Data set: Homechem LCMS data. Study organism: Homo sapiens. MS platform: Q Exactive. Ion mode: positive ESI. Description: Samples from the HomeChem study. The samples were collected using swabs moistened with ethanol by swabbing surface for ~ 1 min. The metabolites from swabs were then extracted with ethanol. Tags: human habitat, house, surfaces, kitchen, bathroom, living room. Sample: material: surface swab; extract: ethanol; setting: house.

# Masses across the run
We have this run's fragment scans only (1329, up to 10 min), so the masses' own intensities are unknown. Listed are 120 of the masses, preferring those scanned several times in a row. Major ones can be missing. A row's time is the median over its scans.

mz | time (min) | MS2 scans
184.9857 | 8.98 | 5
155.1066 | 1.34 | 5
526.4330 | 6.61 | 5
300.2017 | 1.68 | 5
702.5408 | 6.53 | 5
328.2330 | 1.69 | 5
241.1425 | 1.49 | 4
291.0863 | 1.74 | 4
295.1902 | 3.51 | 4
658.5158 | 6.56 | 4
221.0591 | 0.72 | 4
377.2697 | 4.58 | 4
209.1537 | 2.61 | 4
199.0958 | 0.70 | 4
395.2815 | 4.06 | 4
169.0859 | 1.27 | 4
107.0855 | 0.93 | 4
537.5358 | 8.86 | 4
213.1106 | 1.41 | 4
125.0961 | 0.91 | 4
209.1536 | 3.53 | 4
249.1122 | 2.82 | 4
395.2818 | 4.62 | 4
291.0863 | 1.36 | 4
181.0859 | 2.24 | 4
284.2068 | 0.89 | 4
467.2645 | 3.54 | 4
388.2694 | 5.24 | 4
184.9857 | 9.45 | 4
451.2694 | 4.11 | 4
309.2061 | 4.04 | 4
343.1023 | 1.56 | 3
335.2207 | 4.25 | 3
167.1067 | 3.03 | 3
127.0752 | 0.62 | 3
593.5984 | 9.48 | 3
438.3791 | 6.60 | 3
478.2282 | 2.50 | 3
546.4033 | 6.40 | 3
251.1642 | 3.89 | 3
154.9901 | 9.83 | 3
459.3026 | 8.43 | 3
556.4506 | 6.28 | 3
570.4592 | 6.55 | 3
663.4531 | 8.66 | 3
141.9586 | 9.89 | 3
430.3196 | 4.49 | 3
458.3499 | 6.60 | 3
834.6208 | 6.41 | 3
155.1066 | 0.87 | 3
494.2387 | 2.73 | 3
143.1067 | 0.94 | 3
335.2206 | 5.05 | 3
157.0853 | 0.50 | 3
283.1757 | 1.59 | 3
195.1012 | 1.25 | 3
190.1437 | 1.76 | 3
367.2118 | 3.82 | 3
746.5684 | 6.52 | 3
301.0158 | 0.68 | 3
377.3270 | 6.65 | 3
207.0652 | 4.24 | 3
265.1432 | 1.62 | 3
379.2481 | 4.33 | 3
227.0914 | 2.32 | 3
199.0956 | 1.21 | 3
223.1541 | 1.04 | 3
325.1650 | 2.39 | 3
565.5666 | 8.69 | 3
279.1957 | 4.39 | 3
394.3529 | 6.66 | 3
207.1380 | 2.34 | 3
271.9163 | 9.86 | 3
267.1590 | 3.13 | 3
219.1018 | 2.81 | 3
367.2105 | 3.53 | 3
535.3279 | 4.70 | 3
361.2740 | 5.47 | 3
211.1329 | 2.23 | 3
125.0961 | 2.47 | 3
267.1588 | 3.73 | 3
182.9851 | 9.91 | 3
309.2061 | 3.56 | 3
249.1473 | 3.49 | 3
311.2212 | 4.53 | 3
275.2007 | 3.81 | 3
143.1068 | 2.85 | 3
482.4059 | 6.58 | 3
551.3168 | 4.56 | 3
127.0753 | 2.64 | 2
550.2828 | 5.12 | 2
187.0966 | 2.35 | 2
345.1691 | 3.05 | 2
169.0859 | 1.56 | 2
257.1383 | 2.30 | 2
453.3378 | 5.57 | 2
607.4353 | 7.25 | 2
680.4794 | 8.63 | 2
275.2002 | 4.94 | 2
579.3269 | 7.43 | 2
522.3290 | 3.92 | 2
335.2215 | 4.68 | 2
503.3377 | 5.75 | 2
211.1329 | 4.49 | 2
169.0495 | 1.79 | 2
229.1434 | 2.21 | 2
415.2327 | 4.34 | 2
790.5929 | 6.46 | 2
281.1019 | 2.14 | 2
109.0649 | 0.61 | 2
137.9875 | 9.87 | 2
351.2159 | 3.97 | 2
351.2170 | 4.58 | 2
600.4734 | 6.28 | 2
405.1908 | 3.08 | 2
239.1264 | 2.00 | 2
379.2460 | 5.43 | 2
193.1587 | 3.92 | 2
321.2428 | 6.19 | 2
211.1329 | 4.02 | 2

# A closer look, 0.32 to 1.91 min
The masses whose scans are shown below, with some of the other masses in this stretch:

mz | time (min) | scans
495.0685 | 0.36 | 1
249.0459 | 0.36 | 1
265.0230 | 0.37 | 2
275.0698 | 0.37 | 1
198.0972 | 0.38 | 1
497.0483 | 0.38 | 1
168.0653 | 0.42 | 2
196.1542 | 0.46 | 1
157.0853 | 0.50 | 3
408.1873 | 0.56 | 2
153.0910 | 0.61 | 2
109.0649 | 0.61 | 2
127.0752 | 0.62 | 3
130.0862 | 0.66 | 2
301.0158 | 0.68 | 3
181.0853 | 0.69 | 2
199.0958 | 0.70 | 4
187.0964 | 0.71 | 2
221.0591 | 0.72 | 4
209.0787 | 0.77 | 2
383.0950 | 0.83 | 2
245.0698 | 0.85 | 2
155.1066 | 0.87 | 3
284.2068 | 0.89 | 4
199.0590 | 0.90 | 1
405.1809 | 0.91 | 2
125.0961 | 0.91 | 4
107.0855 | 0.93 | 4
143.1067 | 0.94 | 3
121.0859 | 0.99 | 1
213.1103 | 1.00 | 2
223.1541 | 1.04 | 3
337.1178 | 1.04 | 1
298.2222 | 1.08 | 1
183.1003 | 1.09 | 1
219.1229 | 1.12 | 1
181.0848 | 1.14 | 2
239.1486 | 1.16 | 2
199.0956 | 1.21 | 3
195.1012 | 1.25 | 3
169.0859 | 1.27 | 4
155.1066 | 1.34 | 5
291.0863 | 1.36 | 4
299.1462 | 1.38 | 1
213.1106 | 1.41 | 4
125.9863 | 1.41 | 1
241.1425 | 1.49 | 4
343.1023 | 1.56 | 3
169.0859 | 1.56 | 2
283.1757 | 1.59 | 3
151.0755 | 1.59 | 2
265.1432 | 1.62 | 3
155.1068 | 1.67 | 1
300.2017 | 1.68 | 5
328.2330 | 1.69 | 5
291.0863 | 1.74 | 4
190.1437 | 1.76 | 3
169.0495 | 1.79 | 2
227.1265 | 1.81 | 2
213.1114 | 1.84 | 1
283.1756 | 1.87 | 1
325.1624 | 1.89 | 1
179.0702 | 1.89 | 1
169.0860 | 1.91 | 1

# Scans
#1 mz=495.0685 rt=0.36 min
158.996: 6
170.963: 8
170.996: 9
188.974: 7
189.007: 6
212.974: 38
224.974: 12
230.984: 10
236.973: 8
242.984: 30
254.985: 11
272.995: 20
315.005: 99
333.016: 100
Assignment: Neutral losses: C6H10O5 to 333.016, C6H12O6 to 315.005.

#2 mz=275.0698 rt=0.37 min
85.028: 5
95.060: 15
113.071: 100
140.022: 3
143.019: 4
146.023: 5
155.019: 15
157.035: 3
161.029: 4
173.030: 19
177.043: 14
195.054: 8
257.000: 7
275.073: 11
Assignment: Low-mass fragments fit 113.071 C5H9N2O+, 95.060 C5H7N2+, 85.028 C4H5O2+.

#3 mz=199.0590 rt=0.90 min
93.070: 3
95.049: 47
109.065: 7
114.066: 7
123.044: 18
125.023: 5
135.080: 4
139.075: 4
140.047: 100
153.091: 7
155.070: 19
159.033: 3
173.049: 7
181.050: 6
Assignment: Neutral losses: CO2 to 155.070. Low-mass fragments fit 155.070 C8H11O3+, 123.044 C7H7O2+, 109.065 C7H9O+, 95.049 C6H7O+. Candidate ion formulas, none certain: C8H8N4NaO+ 0.18.

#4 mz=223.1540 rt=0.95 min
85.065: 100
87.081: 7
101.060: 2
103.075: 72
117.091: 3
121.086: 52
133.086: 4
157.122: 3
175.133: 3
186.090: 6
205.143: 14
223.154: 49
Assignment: [M+H]+ of C10H22O5; best candidate, uncertain: CC(CO)(CO)COCC(C)(CO)CO.
Structure candidates for C10H22O5 [M+H]+, most likely first:
  CC(CO)(CO)COCC(C)(CO)CO 53%
  CCC(O)(CO)COCC(O)(CC)CO 5%
  other 42%
Fragment ions:
  85.065 C5H9O+
  87.081 C5H11O+
  103.075 C5H11O2+
  121.086 C5H13O3+
  133.086 C6H13O3+
  205.143 C10H21O4+
  223.154 C10H23O5+ (precursor)

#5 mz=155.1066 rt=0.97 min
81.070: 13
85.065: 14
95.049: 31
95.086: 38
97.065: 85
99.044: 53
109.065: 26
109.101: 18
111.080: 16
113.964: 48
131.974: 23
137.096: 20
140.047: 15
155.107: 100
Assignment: Likely formula C9H14O2 ([M+H]+, ion C9H15O2+).
Fragment ions:
  81.070 C6H9+
  85.065 C5H9O+
  95.049 C6H7O+
  95.086 C7H11+
  97.065 C6H9O+
  99.044 C5H7O2+
  109.065 C7H9O+
  109.101 C8H13+
  111.080 C7H11O+
  137.096 C9H13O+
  155.107 C9H15O2+ (precursor)

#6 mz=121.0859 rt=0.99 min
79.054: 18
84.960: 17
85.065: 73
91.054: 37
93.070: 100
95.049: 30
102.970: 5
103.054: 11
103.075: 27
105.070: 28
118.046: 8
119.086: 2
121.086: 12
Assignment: Ion formula C5H13O3+; adduct and structure open. May be an in-source fragment.

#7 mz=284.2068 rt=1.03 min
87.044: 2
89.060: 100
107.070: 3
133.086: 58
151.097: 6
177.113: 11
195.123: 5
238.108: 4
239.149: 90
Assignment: [M+NH4]+ of C12H26O6; best candidate, uncertain: 3,6,9,12,15-Pentaoxaheptadecan-1-ol, CCOCCOCCOCCOCCOCCO. Likely class: Organooxygen compounds.
Structure candidates for C12H26O6 [M+NH4]+, most likely first:
  3,6,9,12,15-Pentaoxaheptadecan-1-ol, CCOCCOCCOCCOCCOCCO 55%
  other 45%
Fragment ions:
  89.060 C4H9O2+
  133.086 C6H13O3+
  151.097 C6H15O4+
  195.123 C8H19O5+
  239.149 C10H23O6+

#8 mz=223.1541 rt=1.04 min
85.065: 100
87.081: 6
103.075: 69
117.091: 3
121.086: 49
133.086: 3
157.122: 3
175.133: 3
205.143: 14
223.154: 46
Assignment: [M+H]+ of C10H22O5; best candidate, uncertain: CC(CO)(CO)COCC(C)(CO)CO.
Structure candidates for C10H22O5 [M+H]+, most likely first:
  CC(CO)(CO)COCC(C)(CO)CO 53%
  CCC(O)(CO)COCC(O)(CC)CO 5%
  other 42%
Fragment ions:
  85.065 C5H9O+
  87.081 C5H11O+
  103.075 C5H11O2+
  121.086 C5H13O3+
  205.143 C10H21O4+
  223.154 C10H23O5+ (precursor)

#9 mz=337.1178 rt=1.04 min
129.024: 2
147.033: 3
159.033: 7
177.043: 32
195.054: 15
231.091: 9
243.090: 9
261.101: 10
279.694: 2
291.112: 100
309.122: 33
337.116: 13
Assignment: Reads as metal adduct ion.

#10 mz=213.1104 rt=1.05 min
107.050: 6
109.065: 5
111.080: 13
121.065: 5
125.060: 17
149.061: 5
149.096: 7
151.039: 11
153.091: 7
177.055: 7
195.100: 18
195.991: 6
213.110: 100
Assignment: Likely formula C9H18O4 ([M+Na]+, ion C9H18NaO4+).
Fragment ions:
  107.050 C7H7O+
  109.065 C7H9O+
  111.080 C7H11O+
  121.065 C8H9O+
  125.060 C7H9O2+
  153.091 C9H13O2+
  195.100 C9H16NaO3+
  213.110 C9H18NaO4+ (precursor)

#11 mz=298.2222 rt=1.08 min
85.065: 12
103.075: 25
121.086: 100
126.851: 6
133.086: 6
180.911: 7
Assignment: Low-mass fragments fit 121.086 C5H13O3+, 85.065 C5H9O+.

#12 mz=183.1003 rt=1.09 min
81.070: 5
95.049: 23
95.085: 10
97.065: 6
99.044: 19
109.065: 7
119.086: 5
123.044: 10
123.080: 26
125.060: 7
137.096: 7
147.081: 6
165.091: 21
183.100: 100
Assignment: Low-mass fragments fit 137.096 C9H13O+, 125.060 C7H9O2+, 123.080 C8H11O+, 123.044 C7H7O2+, 119.086 C9H11+, 109.065 C7H9O+, 99.044 C5H7O2+, 97.065 C6H9O+, 95.085 C7H11+, 95.049 C6H7O+, 81.070 C6H9+.

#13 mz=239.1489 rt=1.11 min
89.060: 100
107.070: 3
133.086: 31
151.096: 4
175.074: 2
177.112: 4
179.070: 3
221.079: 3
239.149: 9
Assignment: [M+H]+ of C10H22O6, probably pentaethylene glycol, OCCOCCOCCOCCOCCO.
Structure candidates for C10H22O6 [M+H]+, most likely first:
  pentaethylene glycol, OCCOCCOCCOCCOCCO 89%
  other 11%
Fragment ions:
  89.060 C4H9O2+
  133.086 C6H13O3+
  239.149 C10H23O6+ (precursor)

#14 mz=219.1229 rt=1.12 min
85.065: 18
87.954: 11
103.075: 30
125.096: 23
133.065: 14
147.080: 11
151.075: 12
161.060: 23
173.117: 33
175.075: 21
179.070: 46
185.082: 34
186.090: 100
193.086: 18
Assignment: Best ion formula, uncertain: C10H19O5+. This ion alone may not settle the call.

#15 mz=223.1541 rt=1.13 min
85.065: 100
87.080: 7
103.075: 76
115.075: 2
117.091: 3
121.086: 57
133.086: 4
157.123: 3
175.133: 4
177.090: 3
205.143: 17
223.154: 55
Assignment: [M+H]+ of C10H22O5; best candidate, uncertain: CC(CO)(CO)COCC(C)(CO)CO.
Structure candidates for C10H22O5 [M+H]+, most likely first:
  CC(CO)(CO)COCC(C)(CO)CO 53%
  CCC(O)(CO)COCC(O)(CC)CO 5%
  other 42%
Fragment ions:
  85.065 C5H9O+
  87.080 C5H11O+
  103.075 C5H11O2+
  121.086 C5H13O3+
  133.086 C6H13O3+
  205.143 C10H21O4+
  223.154 C10H23O5+ (precursor)

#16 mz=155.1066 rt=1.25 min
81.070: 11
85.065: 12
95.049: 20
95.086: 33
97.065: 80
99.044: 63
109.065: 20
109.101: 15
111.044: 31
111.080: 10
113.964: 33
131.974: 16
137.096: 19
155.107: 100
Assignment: Likely formula C9H14O2 ([M+H]+, ion C9H15O2+).
Fragment ions:
  81.070 C6H9+
  85.065 C5H9O+
  95.049 C6H7O+
  95.086 C7H11+
  97.065 C6H9O+
  99.044 C5H7O2+
  109.065 C7H9O+
  109.101 C8H13+
  111.044 C6H7O2+
  111.080 C7H11O+
  137.096 C9H13O+
  155.107 C9H15O2+ (precursor)

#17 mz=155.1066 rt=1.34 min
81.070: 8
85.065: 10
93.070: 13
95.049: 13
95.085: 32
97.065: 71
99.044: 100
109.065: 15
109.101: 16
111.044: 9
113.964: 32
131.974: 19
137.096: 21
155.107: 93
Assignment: Likely formula C9H14O2 ([M+H]+, ion C9H15O2+).
Fragment ions:
  81.070 C6H9+
  85.065 C5H9O+
  93.070 C7H9+
  95.049 C6H7O+
  95.085 C7H11+
  97.065 C6H9O+
  99.044 C5H7O2+
  109.065 C7H9O+
  109.101 C8H13+
  111.044 C6H7O2+
  137.096 C9H13O+
  155.107 C9H15O2+ (precursor)

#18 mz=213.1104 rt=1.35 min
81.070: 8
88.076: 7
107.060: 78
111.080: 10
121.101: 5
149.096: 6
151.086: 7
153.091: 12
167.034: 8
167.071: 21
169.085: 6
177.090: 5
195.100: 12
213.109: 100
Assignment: Possibly a dimer of the ion at 107.060. Neutral losses: H2O to 195.100. Low-mass fragments fit 167.071 C9H11O3+, 151.086 C8H11N2O+, 149.096 C10H13O+, 121.101 C9H13+, 111.080 C7H11O+, 107.060 C6H7N2+, 88.076 C4H10NO+, 81.070 C6H9+.

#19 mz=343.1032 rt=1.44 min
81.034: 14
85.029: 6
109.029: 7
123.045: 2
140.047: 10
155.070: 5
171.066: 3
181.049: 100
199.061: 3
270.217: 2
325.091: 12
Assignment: Tentatively COc1cc(C(=O)OCC2OC(O)C(O)C(O)C2O)cc(OC)c1O or a related isomer (C15H20O10, [M+H-H2O]+). Likely class: Tannins.
Fragment ions:
  81.034 C5H5O+
  85.029 C4H5O2+
  109.029 C6H5O2+
  140.047 C7H8O3+•
  155.070 C8H11O3+
  181.049 C9H9O4+
  325.091 C15H17O8+

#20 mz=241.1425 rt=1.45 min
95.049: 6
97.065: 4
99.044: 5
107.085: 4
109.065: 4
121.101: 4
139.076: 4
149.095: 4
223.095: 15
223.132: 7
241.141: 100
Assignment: Neutral losses: H2O to 223.132. Low-mass fragments fit 121.101 C9H13+, 109.065 C7H9O+, 107.085 C8H11+, 99.044 C5H7O2+, 97.065 C6H9O+, 95.049 C6H7O+.

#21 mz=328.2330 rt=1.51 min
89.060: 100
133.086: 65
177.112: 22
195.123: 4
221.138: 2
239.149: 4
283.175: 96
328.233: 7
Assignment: [M+NH4]+ of C14H30O7; best candidate, uncertain: CCOCCOCCOCCOCCOCCOCCO.
Structure candidates for C14H30O7 [M+NH4]+, most likely first:
  CCOCCOCCOCCOCCOCCOCCO 63%
  other 37%
Fragment ions:
  89.060 C4H9O2+
  133.086 C6H13O3+
  177.112 C8H17O4+
  283.175 C12H27O7+
  328.233 C14H34NO7+ (precursor)

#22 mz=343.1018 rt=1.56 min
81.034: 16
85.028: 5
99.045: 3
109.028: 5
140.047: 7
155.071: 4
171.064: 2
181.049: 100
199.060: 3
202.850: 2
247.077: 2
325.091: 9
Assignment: Tentatively COc1cc(C(=O)OCC2OC(O)C(O)C(O)C2O)cc(OC)c1O or a related isomer (C15H20O10, [M+H-H2O]+).
Fragment ions:
  81.034 C5H5O+
  85.028 C4H5O2+
  109.028 C6H5O2+
  155.071 C8H11O3+
  181.049 C9H9O4+
  325.091 C15H17O8+

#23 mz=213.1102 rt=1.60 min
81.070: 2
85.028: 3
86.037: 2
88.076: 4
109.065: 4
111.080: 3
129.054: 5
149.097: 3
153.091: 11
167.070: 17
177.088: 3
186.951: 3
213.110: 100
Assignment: Neutral losses: 2 H2O to 177.088. Low-mass fragments fit 129.054 C6H9O3+, 111.080 C7H11O+, 88.076 C4H10NO+, 85.028 C4H5O2+.

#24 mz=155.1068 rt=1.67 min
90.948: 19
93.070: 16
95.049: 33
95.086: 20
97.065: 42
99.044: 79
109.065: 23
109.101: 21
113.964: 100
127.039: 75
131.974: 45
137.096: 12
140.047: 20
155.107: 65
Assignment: Likely formula C9H14O2 ([M+H]+, ion C9H15O2+).

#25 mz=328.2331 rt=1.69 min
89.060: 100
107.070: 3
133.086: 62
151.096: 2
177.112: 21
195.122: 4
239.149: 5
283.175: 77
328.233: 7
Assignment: [M+NH4]+ of C14H30O7; best candidate, uncertain: CCOCCOCCOCCOCCOCCOCCO. Likely class: Organooxygen compounds.
Structure candidates for C14H30O7 [M+NH4]+, most likely first:
  CCOCCOCCOCCOCCOCCOCCO 63%
  other 37%
Fragment ions:
  89.060 C4H9O2+
  133.086 C6H13O3+
  177.112 C8H17O4+
  195.122 C8H19O5+
  239.149 C10H23O6+
  283.175 C12H27O7+
  328.233 C14H34NO7+ (precursor)

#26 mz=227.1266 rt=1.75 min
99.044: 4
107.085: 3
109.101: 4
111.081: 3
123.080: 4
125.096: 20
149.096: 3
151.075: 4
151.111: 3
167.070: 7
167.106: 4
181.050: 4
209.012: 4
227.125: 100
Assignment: Neutral losses: C2H4O2 to 167.106. Low-mass fragments fit 151.075 C9H11O2+, 149.096 C10H13O+, 125.096 C8H13O+, 123.080 C8H11O+, 111.081 C7H11O+, 109.101 C8H13+, 107.085 C8H11+, 99.044 C5H7O2+.

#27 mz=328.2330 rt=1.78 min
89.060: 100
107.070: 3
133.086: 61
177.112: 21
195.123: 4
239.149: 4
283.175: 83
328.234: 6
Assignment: [M+NH4]+ of C14H30O7; best candidate, uncertain: CCOCCOCCOCCOCCOCCOCCO.
Structure candidates for C14H30O7 [M+NH4]+, most likely first:
  CCOCCOCCOCCOCCOCCOCCO 63%
  other 37%
Fragment ions:
  89.060 C4H9O2+
  133.086 C6H13O3+
  177.112 C8H17O4+
  239.149 C10H23O6+
  283.175 C12H27O7+
  328.234 C14H34NO7+ (precursor)

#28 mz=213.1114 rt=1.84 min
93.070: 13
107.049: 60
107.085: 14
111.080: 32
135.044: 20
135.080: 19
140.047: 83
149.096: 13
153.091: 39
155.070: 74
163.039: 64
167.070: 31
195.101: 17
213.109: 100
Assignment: Neutral losses: H2O to 195.101, C2H6O to 167.070, C2H4O2 to 153.091, CH2O2 + H2O to 149.096. Low-mass fragments fit 155.070 C8H11O3+, 149.096 C10H13O+, 111.080 C7H11O+, 107.085 C8H11+, 107.049 C7H7O+, 93.070 C7H9+.

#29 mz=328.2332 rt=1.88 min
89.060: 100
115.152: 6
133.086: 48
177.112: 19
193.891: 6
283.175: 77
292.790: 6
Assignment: [M+NH4]+ of C14H30O7; best candidate, uncertain: CCOCCOCCOCCOCCOCCOCCO.
Structure candidates for C14H30O7 [M+NH4]+, most likely first:
  CCOCCOCCOCCOCCOCCOCCO 63%
  other 37%
Fragment ions:
  89.060 C4H9O2+
  133.086 C6H13O3+
  177.112 C8H17O4+
  283.175 C12H27O7+

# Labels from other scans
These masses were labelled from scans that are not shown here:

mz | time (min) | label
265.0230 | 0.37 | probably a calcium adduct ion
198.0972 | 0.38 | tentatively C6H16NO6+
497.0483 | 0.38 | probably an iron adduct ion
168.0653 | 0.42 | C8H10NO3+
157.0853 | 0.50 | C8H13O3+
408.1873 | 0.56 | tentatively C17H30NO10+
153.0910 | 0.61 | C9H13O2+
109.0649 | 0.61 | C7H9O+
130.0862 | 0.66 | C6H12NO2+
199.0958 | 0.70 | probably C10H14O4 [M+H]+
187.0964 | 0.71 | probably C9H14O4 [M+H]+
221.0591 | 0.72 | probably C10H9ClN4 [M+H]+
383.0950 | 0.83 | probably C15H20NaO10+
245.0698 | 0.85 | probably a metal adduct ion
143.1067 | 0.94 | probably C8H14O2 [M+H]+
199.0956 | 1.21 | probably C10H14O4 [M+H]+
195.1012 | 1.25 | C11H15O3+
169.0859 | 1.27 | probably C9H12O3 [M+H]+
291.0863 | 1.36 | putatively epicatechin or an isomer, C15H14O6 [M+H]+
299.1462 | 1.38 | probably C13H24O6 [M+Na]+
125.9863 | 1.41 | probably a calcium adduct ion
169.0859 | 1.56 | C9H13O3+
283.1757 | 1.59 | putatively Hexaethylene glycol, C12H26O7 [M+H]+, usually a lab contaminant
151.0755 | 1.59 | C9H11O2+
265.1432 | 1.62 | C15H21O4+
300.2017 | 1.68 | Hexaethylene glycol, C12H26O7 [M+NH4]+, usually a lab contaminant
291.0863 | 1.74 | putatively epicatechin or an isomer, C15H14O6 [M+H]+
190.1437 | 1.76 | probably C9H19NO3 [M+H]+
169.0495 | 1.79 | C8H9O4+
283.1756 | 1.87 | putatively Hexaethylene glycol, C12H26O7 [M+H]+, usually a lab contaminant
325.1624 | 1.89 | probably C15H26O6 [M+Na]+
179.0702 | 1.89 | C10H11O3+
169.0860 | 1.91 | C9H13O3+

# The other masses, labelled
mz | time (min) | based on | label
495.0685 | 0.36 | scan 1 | unassigned
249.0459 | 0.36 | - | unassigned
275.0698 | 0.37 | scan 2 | unassigned
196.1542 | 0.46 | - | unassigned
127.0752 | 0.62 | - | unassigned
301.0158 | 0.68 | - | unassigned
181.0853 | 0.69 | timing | probably [M+H-H2O]+ of the molecule that gives 199.0958 (C10H14O4)
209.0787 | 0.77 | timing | probably [M+Na]+ of the molecule that gives 187.0964 (C9H14O4)
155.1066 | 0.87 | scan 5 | probably C9H14O2 [M+H]+
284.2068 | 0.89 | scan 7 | tentatively 3,6,9,12,15-Pentaoxaheptadecan-1-ol, C12H26O6 [M+NH4]+, usually a lab contaminant
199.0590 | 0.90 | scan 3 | unassigned
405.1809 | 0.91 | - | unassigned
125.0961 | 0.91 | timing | probably [M+H-H2O]+ of the molecule that gives 143.1067 (C8H14O2)
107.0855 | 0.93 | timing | probably [M+H-2H2O]+ of the molecule that gives 143.1067 (C8H14O2)
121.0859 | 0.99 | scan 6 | probably C5H13O3+
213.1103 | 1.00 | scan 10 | probably C9H18O4 [M+Na]+
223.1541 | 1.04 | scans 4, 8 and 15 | tentatively CC(CO)(CO)COCC(C)(CO)CO, C10H22O5 [M+H]+
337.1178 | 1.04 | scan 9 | probably a metal adduct ion
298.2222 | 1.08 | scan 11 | unassigned
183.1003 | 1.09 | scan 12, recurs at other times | unassigned (perhaps background, or a peak's tail)
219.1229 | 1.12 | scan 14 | tentatively C10H19O5+
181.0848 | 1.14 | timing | probably [M+H-H2O]+ of the molecule that gives 199.0956 (C10H14O4)
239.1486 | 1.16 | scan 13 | likely pentaethylene glycol, C10H22O6 [M+H]+, usually a lab contaminant
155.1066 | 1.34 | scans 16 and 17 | probably C9H14O2 [M+H]+
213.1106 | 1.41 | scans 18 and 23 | unassigned
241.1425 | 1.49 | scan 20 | unassigned
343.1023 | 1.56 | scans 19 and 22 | tentatively COc1cc(C(=O)OCC2OC(O)C(O)C(O)C2O)cc(OC)c1O or an isomer, C15H20O10 [M+H-H2O]+
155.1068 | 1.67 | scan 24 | probably C9H14O2 [M+H]+
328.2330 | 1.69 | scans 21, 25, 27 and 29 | tentatively CCOCCOCCOCCOCCOCCOCCO, C14H30O7 [M+NH4]+, usually a lab contaminant
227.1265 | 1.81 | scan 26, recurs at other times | unassigned (perhaps background, or a peak's tail)
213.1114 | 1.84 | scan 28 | unassigned

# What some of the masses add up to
- At 0.70 min, 2 masses probably come from one molecule, C10H14O4: 199.0958 [M+H]+ and 181.0853 [M+H-H2O]+.
- At 0.71 min, 2 masses probably come from one molecule, C9H14O4: 187.0964 [M+H]+ and 209.0787 [M+Na]+.
- At 0.94 min, 3 masses probably come from one molecule, C8H14O2: 143.1067 [M+H]+, 125.0961 [M+H-H2O]+ and 107.0855 [M+H-2H2O]+.
- At 1.21 min, 2 masses probably come from one molecule, C10H14O4: 199.0956 [M+H]+ and 181.0848 [M+H-H2O]+.